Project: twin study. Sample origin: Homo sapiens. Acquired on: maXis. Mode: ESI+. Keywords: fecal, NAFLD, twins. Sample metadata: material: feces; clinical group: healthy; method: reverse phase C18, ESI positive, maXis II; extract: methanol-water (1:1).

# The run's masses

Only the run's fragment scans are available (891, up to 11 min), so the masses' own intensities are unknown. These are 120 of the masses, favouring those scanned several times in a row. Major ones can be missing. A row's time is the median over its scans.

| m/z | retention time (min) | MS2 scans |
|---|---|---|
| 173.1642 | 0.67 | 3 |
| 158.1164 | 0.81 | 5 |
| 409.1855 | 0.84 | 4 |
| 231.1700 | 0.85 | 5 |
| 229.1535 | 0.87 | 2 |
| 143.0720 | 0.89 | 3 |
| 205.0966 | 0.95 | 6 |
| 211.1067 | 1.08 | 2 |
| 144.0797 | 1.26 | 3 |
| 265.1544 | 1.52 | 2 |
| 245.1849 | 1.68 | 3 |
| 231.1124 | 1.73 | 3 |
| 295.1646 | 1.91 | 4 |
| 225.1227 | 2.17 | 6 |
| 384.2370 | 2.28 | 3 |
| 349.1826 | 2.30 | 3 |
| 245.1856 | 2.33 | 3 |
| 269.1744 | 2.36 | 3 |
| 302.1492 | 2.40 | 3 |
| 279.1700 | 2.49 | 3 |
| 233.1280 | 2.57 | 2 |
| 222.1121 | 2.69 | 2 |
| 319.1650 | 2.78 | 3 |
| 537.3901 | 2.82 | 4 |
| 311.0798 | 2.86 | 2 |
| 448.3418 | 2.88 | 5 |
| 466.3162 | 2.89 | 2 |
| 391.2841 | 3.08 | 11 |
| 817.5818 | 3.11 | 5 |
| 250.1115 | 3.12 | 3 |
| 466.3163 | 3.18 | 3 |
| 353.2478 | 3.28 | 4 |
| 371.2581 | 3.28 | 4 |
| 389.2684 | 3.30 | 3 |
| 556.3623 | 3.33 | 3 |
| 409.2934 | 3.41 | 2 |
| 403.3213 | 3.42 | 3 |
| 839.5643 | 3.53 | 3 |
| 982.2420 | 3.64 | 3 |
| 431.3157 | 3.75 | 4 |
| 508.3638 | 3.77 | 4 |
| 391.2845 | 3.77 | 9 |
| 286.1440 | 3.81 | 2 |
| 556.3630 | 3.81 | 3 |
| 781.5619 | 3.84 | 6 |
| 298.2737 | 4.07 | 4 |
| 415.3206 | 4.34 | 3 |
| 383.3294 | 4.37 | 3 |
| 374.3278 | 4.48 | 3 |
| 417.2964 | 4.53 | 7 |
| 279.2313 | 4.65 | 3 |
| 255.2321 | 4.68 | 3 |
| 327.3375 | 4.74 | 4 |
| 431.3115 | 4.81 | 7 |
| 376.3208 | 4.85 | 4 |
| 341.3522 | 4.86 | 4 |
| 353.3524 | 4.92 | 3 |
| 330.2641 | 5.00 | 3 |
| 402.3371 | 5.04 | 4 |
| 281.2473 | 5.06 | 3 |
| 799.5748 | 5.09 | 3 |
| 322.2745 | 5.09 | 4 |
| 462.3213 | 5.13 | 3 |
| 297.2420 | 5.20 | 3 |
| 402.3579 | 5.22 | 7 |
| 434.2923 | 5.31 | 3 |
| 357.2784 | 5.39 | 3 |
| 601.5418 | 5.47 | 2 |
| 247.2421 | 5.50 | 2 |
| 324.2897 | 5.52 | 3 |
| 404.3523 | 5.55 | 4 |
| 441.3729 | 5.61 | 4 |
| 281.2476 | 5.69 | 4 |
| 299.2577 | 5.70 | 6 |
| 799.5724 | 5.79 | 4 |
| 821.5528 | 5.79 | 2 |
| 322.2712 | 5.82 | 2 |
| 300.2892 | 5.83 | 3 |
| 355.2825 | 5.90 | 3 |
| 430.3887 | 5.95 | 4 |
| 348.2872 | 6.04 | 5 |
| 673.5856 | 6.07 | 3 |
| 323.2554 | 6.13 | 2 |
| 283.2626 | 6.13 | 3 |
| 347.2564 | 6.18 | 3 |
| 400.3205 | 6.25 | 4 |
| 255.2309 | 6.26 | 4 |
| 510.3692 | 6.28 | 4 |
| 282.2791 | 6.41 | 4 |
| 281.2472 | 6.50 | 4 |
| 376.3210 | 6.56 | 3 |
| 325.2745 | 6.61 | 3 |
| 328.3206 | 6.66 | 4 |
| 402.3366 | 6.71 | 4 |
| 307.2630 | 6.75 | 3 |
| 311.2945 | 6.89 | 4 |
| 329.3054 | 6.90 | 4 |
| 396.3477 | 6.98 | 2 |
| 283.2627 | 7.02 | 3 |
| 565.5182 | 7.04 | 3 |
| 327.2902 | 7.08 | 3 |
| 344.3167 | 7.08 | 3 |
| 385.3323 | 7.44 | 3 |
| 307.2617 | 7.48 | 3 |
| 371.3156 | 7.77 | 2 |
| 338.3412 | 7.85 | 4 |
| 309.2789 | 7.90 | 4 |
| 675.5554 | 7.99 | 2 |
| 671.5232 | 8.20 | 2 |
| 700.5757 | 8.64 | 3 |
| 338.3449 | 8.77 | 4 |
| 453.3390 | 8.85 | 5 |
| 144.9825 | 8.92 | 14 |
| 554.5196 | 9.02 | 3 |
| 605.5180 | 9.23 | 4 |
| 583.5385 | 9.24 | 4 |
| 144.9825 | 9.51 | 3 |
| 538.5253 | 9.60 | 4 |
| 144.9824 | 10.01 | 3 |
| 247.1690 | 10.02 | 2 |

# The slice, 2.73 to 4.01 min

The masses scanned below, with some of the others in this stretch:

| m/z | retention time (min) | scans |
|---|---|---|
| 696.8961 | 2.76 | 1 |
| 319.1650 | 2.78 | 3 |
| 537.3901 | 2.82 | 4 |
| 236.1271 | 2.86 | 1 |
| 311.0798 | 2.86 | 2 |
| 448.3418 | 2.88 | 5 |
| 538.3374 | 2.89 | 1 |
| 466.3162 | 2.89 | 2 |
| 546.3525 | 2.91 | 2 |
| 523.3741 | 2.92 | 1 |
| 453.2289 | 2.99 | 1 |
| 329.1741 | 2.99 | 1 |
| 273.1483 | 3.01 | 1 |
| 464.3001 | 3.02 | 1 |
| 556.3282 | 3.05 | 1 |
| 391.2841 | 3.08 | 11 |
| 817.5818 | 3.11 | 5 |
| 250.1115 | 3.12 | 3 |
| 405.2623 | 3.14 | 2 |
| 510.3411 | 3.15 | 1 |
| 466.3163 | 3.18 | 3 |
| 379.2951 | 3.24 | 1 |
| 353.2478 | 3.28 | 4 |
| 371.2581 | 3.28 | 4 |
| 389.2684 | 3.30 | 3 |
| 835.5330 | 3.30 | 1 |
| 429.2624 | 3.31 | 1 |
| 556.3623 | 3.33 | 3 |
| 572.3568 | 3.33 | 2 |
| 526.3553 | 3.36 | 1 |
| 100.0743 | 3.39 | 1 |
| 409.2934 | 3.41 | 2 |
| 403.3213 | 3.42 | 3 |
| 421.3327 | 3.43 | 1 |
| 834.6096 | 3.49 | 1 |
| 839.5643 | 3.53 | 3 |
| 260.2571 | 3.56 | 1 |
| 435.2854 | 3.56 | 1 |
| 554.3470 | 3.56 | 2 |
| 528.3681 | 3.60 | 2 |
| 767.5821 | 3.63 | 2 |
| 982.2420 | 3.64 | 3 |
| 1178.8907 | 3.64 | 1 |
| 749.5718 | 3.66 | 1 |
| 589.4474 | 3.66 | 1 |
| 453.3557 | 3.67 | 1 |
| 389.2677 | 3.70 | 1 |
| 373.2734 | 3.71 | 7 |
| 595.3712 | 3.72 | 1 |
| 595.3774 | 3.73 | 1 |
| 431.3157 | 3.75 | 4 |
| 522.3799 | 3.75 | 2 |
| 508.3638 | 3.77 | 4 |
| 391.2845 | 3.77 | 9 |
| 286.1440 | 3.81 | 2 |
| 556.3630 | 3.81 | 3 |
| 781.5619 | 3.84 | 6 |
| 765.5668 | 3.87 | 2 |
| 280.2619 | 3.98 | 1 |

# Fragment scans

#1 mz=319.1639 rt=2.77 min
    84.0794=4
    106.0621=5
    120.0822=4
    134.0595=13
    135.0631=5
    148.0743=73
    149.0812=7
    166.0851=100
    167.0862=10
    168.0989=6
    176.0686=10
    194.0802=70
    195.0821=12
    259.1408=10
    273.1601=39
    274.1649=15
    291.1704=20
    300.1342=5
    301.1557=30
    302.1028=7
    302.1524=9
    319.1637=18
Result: Fragment formulas: 166.0851 C9H12NO2+, 148.0743 C9H10NO+. C17H23N2O4+; most likely C17H22N2O4 as [M+H]+. No structure assigned. (p = 0.94)

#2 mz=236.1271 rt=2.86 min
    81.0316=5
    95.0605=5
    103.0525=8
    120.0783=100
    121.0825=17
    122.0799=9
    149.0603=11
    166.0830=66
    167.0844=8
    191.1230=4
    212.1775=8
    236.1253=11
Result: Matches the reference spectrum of Phe-C4:0. Formula C13H17NO3, ion [M+H]+, structure CCCC(=O)NC(Cc1ccccc1)C(=O)O. Regioisomers cannot be ruled out by MS2.

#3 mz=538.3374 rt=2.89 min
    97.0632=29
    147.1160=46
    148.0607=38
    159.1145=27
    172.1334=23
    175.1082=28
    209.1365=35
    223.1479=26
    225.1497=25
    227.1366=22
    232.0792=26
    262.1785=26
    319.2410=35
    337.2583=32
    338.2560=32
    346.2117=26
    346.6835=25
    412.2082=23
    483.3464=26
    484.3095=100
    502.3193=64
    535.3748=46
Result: Assigned product ions: 209.1365 C9H21O5+, 148.0607 C5H10NO4+, 147.1160 C11H15+. Best ion formula, uncertain: C29H48NO8+.

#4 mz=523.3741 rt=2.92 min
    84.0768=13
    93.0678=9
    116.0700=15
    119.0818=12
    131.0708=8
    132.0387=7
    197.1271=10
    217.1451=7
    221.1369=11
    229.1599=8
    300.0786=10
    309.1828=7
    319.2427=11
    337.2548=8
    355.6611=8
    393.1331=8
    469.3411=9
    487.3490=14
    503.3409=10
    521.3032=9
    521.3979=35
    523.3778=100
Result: Precursor loses 2 H2O to 487.3490, 3 H2O to 469.3411. By mass alone: 116.0700 C5H10NO2+.

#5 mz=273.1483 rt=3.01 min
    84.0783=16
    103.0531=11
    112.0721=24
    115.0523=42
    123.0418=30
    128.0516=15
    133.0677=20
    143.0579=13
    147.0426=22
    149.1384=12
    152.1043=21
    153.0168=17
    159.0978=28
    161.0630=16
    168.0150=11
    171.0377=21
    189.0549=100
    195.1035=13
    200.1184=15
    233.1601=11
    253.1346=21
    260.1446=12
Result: Fragment formulas: 189.0549 C11H9O3+, 147.0426 C9H7O2+, 115.0523 C9H7+. C17H21O3+; most likely C17H20O3 as [M+H]+. No structure assigned. Much of the strong signal is not assigned to this ion.

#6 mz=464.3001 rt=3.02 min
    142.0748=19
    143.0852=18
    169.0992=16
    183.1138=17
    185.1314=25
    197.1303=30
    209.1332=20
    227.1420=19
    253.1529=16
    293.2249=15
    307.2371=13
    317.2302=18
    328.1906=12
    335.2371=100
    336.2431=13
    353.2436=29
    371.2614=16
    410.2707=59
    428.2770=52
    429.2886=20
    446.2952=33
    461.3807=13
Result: Assigned ions: 428.2770 C26H38NO4+, 353.2436 C24H33O2+, 335.2371 C24H31O+, 227.1420 C16H19O+, 197.1303 C15H17+, 185.1314 C14H17+. [M+H]+ of C26H41NO6; a weak lead is 7-oxo-glycodeoxycholate, CC(CCC(=O)NCC(=O)O)C1CCC2C3C(=O)CC4CC(O)CCC4(C)C3CC(O)C12C or something close to it. (p = 0.50).
Candidates for C26H41NO6 [M+H]+, with the chance of each:
- 7-oxo-glycodeoxycholate, CC(CCC(=O)NCC(=O)O)C1CCC2C3C(=O)CC4CC(O)CCC4(C)C3CC(O)C12C 0.44
- none of these 0.56

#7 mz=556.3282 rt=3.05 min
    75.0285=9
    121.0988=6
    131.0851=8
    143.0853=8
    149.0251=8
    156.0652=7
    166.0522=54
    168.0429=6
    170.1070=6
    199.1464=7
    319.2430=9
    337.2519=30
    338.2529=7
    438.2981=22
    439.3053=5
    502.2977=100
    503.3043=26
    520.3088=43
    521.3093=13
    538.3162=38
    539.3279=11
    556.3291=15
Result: C29H50NO7S+; most likely C29H49NO7S as [M+H]+. No structure assigned. (p = 0.80).
Candidates for C29H49NO7S [M+H]+, with the chance of each:
- CC(CCC(=O)N1CCCC1CS(=O)(=O)O)C1CCC2C3C(O)CC4CC(O)CCC4(C)C3CC(O)C12C 0.23
- CC(CCC(=O)N1CCCC(S(=O)(=O)O)C1)C1CCC2C3C(O)CC4CC(O)CCC4(C)C3CC(O)C12C 0.07
- CC(CCC(=O)N1CCC(S(=O)(=O)O)CC1)C1CCC2C3C(O)CC4CC(O)CCC4(C)C3CC(O)C12C 0.05
- CC(CCC(=O)NC(CCS(C)=O)C(=O)O)C1CCC2C3C(O)CC4CC(O)CCC4(C)C3CC(O)C12C (in silico) 0.05
- none of these 0.60

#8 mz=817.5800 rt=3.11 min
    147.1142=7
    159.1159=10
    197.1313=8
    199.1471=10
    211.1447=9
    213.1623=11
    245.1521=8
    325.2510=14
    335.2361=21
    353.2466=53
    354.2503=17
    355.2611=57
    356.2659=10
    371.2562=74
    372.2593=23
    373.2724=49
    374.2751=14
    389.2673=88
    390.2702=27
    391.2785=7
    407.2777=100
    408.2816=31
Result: Ion formula C48H81O10+; adduct and structure open. (p = 0.96)

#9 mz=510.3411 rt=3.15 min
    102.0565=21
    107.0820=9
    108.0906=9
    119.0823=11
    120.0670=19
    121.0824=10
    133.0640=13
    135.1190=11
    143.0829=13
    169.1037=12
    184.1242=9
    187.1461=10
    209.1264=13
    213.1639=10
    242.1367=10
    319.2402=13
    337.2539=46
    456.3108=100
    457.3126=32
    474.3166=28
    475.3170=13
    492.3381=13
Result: Ion formula C28H48NO7+; adduct and structure open. (p = 0.98).
Candidates for C28H47NO7 [M+H]+, with the chance of each:
- CC(CCC(=O)NC(CCO)C(=O)O)C1CCC2C3C(O)CC4CC(O)CCC4(C)C3CC(O)C12C (in silico) 0.12
- Thr-CA, CC(O)C(NC(=O)CCC(C)C1CCC2C3C(O)CC4CC(O)CCC4(C)C3CC(O)C12C)C(=O)O 0.07
- COC(=O)C(CO)NC(=O)CCC(C)C1CCC2C3C(O)CC4CC(O)CCC4(C)C3CC(O)C12C (in silico) 0.04
- none of these 0.77

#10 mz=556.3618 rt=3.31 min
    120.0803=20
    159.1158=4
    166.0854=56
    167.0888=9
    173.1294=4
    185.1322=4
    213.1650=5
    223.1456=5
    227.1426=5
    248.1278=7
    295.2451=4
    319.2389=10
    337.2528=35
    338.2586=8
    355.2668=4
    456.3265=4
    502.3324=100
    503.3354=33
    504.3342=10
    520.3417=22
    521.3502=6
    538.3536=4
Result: Fragments: 520.3417 C33H46NO4+, 337.2528 C24H33O+, 319.2389 C24H31+, 248.1278 C14H18NO3+, 166.0854 C9H12NO2+, 120.0803 C8H10N+. Ion formula C33H50NO6+; adduct and structure open.

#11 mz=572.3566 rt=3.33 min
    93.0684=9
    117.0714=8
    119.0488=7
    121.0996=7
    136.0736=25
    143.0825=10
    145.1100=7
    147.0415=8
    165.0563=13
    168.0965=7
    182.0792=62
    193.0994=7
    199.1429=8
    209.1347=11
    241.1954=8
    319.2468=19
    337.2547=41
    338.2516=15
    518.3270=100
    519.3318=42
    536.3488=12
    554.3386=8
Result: Fragments: 518.3270 C33H44NO4+, 337.2547 C17H37O6+, 182.0792 C9H12NO3+. [M+H]+ of C33H49NO7; probably Tyr-CA, CC(CCC(=O)NC(Cc1ccc(O)cc1)C(=O)O)C1CCC2C3C(O)CC4CC(O)CCC4(C)C3CC(O)C12C or a near isomer. (p = 0.84). Likely class: Steroids and steroid derivatives.
Candidates for C33H49NO7 [M+H]+, with the chance of each:
- Tyr-CA, CC(CCC(=O)NC(Cc1ccc(O)cc1)C(=O)O)C1CCC2C3C(O)CC4CC(O)CCC4(C)C3CC(O)C12C 0.31
- none of these 0.69

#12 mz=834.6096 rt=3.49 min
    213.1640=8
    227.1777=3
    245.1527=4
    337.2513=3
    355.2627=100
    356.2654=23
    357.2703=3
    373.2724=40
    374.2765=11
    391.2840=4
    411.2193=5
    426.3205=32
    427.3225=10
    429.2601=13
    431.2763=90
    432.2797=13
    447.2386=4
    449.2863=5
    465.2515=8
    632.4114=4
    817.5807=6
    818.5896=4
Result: Ion formula C48H84NO10+; adduct and structure open. (p = 0.97)

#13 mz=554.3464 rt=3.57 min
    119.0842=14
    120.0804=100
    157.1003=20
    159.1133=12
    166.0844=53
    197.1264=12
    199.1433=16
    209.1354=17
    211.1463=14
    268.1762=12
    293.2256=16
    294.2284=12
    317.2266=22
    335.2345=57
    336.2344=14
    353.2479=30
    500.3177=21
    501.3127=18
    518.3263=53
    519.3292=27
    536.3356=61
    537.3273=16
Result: C33H48NO6+; most likely C33H47NO6 as [M+H]+. No structure assigned. (p = 0.82). Likely class: Steroids and steroid derivatives.
Candidates for C33H47NO6 [M+H]+, with the chance of each:
- CC(CCC(=O)NC(Cc1ccccc1)C(=O)O)C1CCC2C3C(=O)CC4CC(O)CCC4(C)C3CC(O)C12C (in silico) 0.16
- none of these 0.84

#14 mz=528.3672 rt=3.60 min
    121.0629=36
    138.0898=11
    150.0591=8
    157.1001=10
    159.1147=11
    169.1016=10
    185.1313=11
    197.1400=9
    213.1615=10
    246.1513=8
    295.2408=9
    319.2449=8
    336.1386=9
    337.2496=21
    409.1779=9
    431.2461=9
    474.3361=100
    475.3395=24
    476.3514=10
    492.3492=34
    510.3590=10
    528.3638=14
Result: C32H50NO5+; most likely C32H49NO5 as [M+H]+. No structure assigned. (p = 0.92).
Candidates for C32H49NO5 [M+H]+, with the chance of each:
- COc1ccccc1CNC(=O)CCC(C)C1CCC2C3C(O)CC4CC(O)CCC4(C)C3CC(O)C12C 0.10
- COc1ccc(CNC(=O)CCC(C)C2CCC3C4C(O)CC5CC(O)CCC5(C)C4CC(O)C23C)cc1 0.05
- none of these 0.85

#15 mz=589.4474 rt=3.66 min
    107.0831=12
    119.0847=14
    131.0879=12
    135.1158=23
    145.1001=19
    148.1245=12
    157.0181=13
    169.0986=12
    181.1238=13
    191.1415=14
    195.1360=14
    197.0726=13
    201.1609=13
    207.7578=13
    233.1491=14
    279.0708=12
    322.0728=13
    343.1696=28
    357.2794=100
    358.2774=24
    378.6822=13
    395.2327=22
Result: Fragment formulas: 191.1415 C13H19O+, 145.1001 C11H13+, 135.1158 C10H15+, 119.0847 C9H11+. Best ion formula, uncertain: C36H61O6+. Much of the strong signal is not assigned to this ion.

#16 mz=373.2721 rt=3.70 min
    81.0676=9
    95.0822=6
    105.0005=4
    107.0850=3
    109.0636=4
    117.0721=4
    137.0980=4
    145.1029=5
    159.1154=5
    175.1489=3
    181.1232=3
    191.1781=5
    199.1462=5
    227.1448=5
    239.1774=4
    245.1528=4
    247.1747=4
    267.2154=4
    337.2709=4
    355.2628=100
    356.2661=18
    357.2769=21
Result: Ion formula C24H37O3+; adduct and structure open. (p = 0.98)

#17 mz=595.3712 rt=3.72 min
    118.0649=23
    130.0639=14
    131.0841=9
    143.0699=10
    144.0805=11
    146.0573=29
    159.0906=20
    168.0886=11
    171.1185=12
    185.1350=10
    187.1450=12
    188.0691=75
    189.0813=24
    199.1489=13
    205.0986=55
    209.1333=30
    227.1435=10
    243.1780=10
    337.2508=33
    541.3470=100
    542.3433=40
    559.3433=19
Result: [M+H]+ of C35H50N2O6. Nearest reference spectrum Trp-CA, CC(CCC(=O)NC(Cc1c[nH]c2ccccc12)C(=O)O)C1CCC2C3C(O)CC4CC(O)CCC4(C)C3CC(O)C12C; the fit is partial, so an isomer is as likely.

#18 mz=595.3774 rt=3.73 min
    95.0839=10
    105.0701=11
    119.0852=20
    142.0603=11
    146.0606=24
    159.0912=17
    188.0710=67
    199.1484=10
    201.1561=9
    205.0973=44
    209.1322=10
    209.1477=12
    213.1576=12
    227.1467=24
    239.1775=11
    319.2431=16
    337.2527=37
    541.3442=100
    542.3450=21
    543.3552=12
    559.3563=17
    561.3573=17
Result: Assigned product ions: 337.2527 C24H33O+, 213.1576 C11H21N2O2+, 209.1477 C8H21N2O4+, 205.0973 C11H13N2O2+, 159.0912 C10H11N2+, 119.0852 C9H11+. [M+H]+ of C35H50N2O6; best candidate, uncertain: Trp-CA, CC(CCC(=O)NC(Cc1c[nH]c2ccccc12)C(=O)O)C1CCC2C3C(O)CC4CC(O)CCC4(C)C3CC(O)C12C.

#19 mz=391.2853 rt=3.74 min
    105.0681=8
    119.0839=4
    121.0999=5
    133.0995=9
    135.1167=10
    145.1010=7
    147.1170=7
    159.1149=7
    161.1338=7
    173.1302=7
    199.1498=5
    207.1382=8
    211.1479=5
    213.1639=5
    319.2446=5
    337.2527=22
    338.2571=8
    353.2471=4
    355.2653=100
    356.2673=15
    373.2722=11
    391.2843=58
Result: Ion formula C24H39O4+; adduct and structure open.

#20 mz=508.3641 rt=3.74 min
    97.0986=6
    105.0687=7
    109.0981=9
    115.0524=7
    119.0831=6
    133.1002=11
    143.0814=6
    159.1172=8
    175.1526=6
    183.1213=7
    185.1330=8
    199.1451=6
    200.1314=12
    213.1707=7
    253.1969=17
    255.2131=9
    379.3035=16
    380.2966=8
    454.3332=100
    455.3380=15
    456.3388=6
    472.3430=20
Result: Ion formula C29H50NO6+; adduct and structure open. A better scan would help confirm this.

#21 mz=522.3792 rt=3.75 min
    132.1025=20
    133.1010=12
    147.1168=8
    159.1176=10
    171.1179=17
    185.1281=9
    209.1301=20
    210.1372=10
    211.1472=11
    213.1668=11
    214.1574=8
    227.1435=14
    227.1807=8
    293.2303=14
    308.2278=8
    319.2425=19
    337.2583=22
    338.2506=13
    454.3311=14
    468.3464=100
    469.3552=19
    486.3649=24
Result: [M+H]+ of C30H51NO6; a weak lead is COC(=O)C(NC(=O)CCC(C)C1CCC2C3C(O)CC4CC(O)CCC4(C)C3CC(O)C12C)C(C)C or something close to it. (p = 0.51). Likely class: Steroids and steroid derivatives.
Candidates for C30H51NO6 [M+H]+, with the chance of each:
- COC(=O)C(NC(=O)CCC(C)C1CCC2C3C(O)CC4CC(O)CCC4(C)C3CC(O)C12C)C(C)C 0.25
- Ile-CA, CCC(C)C(NC(=O)CCC(C)C1CCC2C3C(O)CC4CC(O)CCC4(C)C3CC(O)C12C)C(=O)O 0.07
- CC(CCC(=O)NCCCCCC(=O)O)C1CCC2C3C(O)CC4CC(O)CCC4(C)C3CC(O)C12C 0.06
- Leucocholic acid, CC(C)CC(NC(=O)CCC(C)C1CCC2C3C(O)CC4CC(O)CCC4(C)C3CC(O)C12C)C(=O)O 0.06
- none of these 0.56

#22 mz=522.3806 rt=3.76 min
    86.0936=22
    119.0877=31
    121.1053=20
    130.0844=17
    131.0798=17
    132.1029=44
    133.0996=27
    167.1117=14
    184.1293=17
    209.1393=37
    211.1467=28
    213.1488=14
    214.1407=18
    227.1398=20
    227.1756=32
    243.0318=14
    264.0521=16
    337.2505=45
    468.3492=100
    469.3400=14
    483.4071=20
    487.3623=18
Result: Peaks explained: 211.1467 C16H19+, 133.0996 C10H13+, 130.0844 C6H12NO2+. Best ion formula, uncertain: C30H52NO6+.

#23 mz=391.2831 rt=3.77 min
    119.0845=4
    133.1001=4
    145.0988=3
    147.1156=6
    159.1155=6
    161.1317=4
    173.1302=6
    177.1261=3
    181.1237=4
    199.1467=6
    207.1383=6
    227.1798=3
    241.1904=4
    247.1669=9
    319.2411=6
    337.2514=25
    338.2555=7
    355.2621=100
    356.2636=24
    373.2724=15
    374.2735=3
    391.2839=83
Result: Fragments: 373.2724 C24H37O3+, 355.2621 C24H35O2+, 337.2514 C24H33O+, 247.1669 C16H23O2+. Ion formula C24H39O4+; adduct and structure open. May be an in-source fragment. (p = 1.00)

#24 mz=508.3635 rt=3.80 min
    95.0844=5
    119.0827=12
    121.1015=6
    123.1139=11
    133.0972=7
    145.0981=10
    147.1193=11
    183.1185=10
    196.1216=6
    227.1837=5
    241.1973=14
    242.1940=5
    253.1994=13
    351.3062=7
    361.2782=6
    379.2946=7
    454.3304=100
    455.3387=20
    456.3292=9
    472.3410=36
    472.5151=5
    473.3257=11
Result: Assigned product ions: 473.3257 C29H45O5+, 472.3410 C29H46NO4+, 454.3304 C29H44NO3+. Best ion formula, uncertain: C29H50NO6+. (p = 0.80)

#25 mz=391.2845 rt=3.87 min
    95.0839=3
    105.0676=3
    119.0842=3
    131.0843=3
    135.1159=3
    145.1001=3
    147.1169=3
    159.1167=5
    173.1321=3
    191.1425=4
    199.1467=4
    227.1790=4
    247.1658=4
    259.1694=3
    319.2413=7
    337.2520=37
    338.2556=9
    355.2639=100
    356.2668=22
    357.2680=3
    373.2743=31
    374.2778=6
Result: Fragments: 337.2520 C24H33O+, 319.2413 C24H31+. Ion formula C24H39O4+; adduct and structure open. May be an in-source fragment.

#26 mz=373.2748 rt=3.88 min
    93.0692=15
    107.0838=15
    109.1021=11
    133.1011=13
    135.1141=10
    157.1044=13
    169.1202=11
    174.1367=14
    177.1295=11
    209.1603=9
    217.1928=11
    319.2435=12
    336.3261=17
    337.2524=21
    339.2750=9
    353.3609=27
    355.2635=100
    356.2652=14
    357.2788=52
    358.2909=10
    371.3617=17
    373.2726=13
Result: Best ion formula, uncertain: C24H37O3+. May be an in-source fragment.

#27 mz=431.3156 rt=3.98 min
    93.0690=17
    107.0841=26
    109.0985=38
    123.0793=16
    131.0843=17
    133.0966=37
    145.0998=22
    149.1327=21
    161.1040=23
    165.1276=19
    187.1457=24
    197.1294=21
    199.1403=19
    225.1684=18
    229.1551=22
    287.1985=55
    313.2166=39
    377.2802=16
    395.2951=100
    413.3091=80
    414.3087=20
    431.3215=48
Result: Ion formula C27H43O4+; adduct and structure open.

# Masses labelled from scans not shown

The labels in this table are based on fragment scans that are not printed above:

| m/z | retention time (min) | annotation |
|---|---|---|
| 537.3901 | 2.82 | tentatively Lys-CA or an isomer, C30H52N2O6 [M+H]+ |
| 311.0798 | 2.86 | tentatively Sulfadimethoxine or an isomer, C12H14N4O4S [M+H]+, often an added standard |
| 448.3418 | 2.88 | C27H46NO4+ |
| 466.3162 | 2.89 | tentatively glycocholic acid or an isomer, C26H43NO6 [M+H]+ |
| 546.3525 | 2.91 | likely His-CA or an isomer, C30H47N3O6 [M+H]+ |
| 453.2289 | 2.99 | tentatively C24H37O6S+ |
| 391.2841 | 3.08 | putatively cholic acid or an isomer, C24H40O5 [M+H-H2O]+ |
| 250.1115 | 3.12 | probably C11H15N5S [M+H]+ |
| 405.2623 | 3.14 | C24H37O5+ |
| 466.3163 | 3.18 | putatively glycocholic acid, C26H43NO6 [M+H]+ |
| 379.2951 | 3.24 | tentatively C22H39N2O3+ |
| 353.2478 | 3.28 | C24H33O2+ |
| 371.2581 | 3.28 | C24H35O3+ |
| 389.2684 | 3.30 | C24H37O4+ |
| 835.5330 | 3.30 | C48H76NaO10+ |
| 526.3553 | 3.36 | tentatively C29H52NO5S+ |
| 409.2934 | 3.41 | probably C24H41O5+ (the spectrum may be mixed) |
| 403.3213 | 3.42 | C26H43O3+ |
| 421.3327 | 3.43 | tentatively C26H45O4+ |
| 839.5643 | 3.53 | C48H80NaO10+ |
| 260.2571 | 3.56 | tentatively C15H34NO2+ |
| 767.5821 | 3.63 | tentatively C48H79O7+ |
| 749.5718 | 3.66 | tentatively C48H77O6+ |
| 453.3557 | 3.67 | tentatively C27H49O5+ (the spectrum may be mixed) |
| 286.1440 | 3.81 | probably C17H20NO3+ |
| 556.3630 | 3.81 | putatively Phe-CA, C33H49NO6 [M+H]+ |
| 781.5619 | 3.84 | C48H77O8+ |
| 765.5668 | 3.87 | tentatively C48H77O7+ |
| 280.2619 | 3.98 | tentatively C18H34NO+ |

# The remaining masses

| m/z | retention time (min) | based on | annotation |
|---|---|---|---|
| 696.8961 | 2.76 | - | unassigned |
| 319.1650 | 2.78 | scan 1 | probably C17H22N2O4 [M+H]+ |
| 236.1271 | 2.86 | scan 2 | putatively Phe-C4:0, C13H17NO3 [M+H]+ |
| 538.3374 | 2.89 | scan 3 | tentatively C29H48NO8+ |
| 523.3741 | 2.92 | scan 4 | unassigned |
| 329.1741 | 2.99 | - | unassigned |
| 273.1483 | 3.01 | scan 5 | probably C17H20O3 [M+H]+ (the spectrum may be mixed) |
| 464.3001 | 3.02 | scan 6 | tentatively 7-oxo-glycodeoxycholate or an isomer, C26H41NO6 [M+H]+ |
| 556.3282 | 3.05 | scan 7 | probably C29H49NO7S [M+H]+ |
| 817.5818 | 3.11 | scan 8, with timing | probably [2M+H]+ of the molecule that gives 391.2841 (putatively cholic acid or an isomer) |
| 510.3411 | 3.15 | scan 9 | C28H48NO7+ |
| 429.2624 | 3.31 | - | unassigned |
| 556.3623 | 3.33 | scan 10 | probably C33H50NO6+ |
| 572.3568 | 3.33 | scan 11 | likely Tyr-CA or an isomer, C33H49NO7 [M+H]+ |
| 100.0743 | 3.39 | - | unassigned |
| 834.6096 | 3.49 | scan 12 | C48H84NO10+ |
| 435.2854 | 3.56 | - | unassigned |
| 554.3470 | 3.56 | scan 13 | probably C33H47NO6 [M+H]+ |
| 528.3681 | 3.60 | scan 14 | probably C32H49NO5 [M+H]+ |
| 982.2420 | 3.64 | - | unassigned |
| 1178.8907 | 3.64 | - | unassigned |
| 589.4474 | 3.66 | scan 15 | tentatively C36H61O6+ (the spectrum may be mixed) |
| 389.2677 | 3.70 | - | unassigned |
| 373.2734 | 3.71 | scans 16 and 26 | C24H37O3+ |
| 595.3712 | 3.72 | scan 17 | tentatively Trp-CA or an isomer, C35H50N2O6 [M+H]+ |
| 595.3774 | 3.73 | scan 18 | tentatively Trp-CA, C35H50N2O6 [M+H]+ |
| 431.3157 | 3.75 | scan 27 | probably C27H43O4+ |
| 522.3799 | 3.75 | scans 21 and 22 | tentatively COC(=O)C(NC(=O)CCC(C)C1CCC2C3C(O)CC4CC(O)CCC4(C)C3CC(O)C12C)C(C)C or an isomer, C30H51NO6 [M+H]+ |
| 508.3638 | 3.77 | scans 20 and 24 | probably C29H50NO6+ |
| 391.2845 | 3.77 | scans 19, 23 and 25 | probably C24H39O4+ |

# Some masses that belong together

- At 3.08 min, 2 masses probably come from one molecule, putatively cholic acid or an isomer (C24H40O5): 391.2841 [M+H-H2O]+ and 817.5818 [2M+H]+.